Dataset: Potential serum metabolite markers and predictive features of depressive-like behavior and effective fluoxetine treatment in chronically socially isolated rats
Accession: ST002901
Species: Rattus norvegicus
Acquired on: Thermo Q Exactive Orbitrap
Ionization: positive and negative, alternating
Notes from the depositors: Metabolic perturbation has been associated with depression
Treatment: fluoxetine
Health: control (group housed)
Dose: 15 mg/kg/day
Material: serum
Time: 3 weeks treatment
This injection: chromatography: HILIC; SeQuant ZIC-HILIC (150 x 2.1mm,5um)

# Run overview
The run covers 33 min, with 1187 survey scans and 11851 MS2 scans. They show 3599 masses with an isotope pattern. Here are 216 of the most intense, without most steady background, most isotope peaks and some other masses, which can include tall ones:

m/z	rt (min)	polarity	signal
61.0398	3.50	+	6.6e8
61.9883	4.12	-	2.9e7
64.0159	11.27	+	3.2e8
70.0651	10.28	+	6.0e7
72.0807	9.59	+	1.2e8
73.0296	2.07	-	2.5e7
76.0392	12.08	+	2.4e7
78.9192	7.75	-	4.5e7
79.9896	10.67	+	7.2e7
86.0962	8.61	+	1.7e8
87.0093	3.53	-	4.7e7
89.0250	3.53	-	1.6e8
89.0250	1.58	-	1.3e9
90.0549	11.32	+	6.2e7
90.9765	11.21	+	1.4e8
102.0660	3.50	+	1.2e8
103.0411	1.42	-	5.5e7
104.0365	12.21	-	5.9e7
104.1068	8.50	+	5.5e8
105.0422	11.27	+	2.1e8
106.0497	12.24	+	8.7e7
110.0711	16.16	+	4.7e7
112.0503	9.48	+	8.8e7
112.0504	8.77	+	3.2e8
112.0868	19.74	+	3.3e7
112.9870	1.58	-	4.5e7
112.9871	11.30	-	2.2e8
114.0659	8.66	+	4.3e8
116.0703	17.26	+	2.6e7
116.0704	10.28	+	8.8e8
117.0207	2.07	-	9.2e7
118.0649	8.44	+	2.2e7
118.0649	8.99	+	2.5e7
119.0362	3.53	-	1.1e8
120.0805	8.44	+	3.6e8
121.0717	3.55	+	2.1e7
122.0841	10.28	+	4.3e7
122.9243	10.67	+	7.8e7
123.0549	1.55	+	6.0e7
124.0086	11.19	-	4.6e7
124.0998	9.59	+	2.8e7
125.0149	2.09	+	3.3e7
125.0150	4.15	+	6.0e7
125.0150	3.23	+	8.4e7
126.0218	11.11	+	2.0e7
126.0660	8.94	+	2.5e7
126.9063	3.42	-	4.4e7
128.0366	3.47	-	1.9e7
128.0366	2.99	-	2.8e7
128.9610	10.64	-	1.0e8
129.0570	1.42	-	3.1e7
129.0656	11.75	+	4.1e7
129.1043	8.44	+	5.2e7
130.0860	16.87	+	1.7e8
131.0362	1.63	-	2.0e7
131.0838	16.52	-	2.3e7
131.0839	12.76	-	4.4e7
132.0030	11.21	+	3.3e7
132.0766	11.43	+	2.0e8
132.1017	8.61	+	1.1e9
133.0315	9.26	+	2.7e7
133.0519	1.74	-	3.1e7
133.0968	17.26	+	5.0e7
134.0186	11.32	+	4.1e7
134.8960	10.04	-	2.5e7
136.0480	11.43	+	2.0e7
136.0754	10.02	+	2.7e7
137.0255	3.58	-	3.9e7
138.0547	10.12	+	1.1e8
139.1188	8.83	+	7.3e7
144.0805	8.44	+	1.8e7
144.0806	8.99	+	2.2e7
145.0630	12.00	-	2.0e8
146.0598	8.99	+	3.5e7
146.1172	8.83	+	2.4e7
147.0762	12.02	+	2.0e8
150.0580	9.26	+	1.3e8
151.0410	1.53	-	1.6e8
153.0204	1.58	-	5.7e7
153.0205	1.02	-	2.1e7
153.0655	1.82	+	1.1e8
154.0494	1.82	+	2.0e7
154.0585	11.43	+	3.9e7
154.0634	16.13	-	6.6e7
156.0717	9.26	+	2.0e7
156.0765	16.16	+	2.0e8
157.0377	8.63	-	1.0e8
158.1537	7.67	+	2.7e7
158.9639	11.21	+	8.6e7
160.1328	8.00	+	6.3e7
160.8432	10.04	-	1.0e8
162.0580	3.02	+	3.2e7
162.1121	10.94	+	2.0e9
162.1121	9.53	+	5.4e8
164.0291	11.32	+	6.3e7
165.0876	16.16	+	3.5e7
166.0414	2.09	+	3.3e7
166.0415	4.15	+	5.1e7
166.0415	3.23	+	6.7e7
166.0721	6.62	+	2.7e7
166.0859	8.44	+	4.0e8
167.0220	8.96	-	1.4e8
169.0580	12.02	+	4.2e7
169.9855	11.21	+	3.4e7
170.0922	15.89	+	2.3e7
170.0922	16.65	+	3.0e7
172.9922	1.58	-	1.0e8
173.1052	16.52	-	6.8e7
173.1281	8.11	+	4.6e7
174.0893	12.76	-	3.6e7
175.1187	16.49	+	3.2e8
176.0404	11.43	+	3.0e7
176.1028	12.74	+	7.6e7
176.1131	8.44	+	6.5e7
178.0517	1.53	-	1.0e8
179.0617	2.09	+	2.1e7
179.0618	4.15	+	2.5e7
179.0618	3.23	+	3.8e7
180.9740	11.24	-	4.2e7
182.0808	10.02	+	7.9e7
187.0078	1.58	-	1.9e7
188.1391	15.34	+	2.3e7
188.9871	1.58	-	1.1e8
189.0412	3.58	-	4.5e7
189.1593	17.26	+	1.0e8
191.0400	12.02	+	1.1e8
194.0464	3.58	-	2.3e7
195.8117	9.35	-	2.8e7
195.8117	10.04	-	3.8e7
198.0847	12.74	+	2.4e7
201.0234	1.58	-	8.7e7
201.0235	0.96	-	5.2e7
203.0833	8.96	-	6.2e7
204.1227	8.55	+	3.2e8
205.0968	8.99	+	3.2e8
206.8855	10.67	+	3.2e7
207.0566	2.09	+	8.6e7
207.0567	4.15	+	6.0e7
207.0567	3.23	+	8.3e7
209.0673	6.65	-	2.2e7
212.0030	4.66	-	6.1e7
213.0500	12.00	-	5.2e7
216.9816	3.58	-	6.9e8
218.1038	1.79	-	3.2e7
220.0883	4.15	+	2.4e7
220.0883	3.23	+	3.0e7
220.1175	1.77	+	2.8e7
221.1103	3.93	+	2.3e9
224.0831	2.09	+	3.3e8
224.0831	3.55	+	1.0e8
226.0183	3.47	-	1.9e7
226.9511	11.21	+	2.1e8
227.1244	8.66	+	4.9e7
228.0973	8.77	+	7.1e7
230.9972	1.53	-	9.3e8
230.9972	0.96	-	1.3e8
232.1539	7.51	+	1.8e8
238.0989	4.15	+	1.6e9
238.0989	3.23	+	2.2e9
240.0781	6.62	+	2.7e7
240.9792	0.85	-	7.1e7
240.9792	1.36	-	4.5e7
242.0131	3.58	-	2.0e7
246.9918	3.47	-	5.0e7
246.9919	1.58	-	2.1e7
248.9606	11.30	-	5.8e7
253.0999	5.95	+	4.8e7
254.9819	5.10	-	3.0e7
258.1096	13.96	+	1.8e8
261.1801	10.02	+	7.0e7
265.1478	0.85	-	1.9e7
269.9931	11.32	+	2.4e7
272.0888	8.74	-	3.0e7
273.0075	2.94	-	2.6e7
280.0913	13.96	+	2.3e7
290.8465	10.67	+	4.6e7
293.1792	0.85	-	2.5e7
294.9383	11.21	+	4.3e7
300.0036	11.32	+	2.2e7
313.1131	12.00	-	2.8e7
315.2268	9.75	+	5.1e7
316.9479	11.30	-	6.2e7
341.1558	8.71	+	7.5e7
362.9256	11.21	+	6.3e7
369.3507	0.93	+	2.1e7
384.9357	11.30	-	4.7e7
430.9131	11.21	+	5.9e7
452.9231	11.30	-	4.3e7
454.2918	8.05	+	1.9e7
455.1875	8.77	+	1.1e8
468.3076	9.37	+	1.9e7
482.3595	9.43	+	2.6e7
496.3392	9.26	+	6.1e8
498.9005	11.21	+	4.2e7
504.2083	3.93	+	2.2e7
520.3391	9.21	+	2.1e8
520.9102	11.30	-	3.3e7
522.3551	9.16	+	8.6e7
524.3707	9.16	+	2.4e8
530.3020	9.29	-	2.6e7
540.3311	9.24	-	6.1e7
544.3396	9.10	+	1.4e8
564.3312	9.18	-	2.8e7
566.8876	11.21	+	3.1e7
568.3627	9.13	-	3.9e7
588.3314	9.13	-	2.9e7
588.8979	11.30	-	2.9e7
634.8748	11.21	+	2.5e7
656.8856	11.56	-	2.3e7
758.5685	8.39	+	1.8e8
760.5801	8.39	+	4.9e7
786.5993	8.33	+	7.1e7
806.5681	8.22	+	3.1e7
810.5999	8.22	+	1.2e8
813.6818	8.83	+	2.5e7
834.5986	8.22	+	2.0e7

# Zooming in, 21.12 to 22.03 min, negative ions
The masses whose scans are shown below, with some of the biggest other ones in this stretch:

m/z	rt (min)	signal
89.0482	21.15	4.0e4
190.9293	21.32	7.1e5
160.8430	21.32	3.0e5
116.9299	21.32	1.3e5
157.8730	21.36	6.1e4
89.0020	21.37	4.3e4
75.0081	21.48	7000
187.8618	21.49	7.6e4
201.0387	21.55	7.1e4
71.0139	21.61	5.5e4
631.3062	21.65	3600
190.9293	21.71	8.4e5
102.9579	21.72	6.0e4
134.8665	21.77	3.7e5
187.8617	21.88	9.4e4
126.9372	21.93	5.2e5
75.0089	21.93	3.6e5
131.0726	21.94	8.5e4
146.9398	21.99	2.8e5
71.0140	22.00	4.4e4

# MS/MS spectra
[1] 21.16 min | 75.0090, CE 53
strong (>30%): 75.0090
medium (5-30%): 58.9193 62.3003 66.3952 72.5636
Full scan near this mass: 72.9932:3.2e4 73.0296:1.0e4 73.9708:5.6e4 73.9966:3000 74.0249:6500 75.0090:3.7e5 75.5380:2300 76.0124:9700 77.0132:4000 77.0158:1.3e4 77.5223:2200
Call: Ion formula probably C2H3O3-. This scan alone may not settle the call.

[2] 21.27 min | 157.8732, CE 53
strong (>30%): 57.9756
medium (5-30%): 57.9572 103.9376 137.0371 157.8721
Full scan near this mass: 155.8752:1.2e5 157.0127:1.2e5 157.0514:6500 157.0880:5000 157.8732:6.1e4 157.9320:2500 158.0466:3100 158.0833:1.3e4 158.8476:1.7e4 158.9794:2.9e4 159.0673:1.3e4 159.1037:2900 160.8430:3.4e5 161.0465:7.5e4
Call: Reads as inorganic or metal-containing ion.

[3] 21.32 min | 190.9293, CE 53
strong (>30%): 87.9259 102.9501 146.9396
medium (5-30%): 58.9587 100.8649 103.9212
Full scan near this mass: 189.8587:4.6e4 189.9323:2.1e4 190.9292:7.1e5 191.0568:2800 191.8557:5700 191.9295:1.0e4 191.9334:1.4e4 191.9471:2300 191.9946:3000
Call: Reads as inorganic or metal-containing ion.

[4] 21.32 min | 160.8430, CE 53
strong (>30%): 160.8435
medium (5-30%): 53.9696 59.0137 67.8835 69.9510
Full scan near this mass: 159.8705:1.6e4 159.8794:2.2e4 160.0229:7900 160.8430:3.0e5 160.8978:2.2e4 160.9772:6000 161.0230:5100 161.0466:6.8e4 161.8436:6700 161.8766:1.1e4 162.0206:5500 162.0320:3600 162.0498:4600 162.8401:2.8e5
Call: Reads as inorganic or metal-containing ion.

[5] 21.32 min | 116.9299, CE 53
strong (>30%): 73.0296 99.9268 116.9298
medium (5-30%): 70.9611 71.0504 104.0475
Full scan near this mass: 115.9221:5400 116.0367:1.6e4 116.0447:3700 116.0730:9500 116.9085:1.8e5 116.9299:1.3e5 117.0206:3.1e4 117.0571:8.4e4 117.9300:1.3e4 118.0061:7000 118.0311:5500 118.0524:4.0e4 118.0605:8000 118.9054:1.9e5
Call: Unassigned. The spectrum may be mixed.

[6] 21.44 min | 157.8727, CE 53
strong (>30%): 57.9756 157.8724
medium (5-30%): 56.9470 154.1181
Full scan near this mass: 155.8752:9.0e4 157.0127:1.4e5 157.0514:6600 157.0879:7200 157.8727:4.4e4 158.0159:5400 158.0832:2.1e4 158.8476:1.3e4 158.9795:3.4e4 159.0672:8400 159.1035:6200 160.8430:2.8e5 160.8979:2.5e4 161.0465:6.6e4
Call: Reads as inorganic or metal-containing ion. This scan alone may not settle the call.

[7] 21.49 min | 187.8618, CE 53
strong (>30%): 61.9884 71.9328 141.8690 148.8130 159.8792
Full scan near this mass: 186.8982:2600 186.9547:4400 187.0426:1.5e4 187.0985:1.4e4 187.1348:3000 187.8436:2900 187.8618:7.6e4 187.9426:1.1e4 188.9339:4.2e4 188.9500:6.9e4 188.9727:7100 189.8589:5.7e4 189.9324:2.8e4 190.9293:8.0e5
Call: Reads as inorganic or metal-containing ion.

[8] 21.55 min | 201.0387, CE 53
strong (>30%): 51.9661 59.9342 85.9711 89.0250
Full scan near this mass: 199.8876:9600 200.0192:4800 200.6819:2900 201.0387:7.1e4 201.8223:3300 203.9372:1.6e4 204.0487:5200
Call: Reads as inorganic or metal-containing ion.

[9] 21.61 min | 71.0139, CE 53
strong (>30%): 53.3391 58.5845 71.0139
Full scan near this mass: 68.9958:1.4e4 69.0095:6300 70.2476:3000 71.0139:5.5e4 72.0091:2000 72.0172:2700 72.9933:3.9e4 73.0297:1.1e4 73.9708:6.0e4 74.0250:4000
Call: Ion formula probably C3H3O2-. This ion alone may not settle the call. Much of the strong signal is not assigned to this ion.

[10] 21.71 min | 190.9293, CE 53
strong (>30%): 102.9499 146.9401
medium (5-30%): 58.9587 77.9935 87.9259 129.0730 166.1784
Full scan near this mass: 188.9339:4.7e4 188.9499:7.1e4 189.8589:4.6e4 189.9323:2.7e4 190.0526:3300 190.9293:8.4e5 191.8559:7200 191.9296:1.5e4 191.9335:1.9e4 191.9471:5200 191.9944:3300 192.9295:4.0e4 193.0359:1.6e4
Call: Reads as inorganic or metal-containing ion.

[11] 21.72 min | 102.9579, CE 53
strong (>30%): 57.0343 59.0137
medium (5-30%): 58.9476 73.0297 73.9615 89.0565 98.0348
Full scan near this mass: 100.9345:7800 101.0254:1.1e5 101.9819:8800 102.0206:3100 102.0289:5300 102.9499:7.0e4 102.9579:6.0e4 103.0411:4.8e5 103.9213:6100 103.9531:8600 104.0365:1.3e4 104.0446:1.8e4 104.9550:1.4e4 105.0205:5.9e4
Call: Unassigned. The spectrum may be mixed.

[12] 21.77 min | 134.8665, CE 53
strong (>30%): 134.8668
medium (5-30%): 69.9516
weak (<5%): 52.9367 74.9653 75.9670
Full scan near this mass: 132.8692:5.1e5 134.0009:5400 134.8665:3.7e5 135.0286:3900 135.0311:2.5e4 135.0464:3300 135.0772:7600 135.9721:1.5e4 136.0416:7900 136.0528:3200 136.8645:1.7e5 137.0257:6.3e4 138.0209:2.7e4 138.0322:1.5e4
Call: Reads as inorganic or metal-containing ion.

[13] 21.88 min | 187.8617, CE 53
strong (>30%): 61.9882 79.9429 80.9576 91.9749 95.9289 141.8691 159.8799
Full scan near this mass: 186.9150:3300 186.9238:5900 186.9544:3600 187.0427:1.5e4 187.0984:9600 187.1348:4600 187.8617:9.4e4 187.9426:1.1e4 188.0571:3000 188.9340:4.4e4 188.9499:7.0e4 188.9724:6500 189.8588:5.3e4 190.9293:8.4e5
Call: Reads as inorganic or metal-containing ion. This scan alone may not settle the call.

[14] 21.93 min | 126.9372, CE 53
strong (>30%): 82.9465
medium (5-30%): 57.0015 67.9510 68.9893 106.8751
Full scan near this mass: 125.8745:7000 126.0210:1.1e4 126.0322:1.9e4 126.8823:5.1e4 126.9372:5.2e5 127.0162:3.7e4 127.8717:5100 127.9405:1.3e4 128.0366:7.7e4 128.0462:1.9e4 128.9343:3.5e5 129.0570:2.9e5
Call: Reads as inorganic or metal-containing ion.

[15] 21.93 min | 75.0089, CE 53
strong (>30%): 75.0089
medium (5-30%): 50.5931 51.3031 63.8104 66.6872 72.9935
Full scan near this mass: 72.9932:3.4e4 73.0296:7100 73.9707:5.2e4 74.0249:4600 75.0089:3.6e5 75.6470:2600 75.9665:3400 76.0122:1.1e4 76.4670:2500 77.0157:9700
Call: Ion formula C2H3O3-; adduct and structure open. This scan alone may not settle the call.

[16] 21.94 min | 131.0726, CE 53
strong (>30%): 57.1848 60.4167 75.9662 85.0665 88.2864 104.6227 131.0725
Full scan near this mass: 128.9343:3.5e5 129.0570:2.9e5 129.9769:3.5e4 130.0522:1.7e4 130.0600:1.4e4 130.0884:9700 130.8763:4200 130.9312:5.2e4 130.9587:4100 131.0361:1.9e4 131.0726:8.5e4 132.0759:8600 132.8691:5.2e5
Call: Ion formula probably C6H11O3-. Much of the strong signal is not assigned to this ion. The spectrum may be mixed.

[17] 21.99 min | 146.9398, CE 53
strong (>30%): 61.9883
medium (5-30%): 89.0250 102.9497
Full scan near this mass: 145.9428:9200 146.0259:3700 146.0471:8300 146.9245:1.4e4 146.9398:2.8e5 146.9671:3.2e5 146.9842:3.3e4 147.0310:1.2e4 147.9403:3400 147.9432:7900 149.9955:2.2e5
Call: Reads as inorganic or metal-containing ion. This scan alone may not settle the call. The spectrum may be mixed.

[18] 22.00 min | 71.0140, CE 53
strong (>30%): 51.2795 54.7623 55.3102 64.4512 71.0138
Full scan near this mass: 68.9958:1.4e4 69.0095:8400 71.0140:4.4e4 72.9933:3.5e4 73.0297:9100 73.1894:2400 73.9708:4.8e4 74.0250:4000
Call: Ion formula probably C3H3O2-. This ion alone may not settle the call. Much of the strong signal is not assigned to this ion.

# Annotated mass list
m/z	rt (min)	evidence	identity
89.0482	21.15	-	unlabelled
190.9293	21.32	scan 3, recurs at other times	probably an inorganic or metal-containing ion (perhaps background, or a peak's tail)
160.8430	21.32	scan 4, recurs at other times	probably an inorganic or metal-containing ion (perhaps background, or a peak's tail)
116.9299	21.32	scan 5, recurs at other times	unlabelled (perhaps background, or a peak's tail)
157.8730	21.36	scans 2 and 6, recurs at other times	probably an inorganic or metal-containing ion (perhaps background, or a peak's tail)
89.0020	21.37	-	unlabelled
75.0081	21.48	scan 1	tentatively C2H3O3-
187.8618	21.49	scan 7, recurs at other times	probably an inorganic or metal-containing ion (perhaps background, or a peak's tail)
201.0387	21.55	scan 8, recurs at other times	probably an inorganic or metal-containing ion (perhaps background, or a peak's tail)
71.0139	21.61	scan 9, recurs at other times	tentatively C3H3O2- (the spectrum may be mixed) (perhaps background, or a peak's tail)
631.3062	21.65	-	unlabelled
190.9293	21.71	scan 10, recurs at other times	probably an inorganic or metal-containing ion (perhaps background, or a peak's tail)
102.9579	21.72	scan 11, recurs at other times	unlabelled (perhaps background, or a peak's tail)
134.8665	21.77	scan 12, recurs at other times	probably an inorganic or metal-containing ion (perhaps background, or a peak's tail)
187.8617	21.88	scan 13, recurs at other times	probably an inorganic or metal-containing ion (perhaps background, or a peak's tail)
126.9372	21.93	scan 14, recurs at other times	probably an inorganic or metal-containing ion (perhaps background, or a peak's tail)
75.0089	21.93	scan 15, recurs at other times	probably C2H3O3- (perhaps background, or a peak's tail)
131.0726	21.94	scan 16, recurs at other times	tentatively C6H11O3- (the spectrum may be mixed) (perhaps background, or a peak's tail)
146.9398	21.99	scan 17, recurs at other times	probably an inorganic or metal-containing ion (perhaps background, or a peak's tail)
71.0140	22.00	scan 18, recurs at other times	tentatively C3H3O2- (the spectrum may be mixed) (perhaps background, or a peak's tail)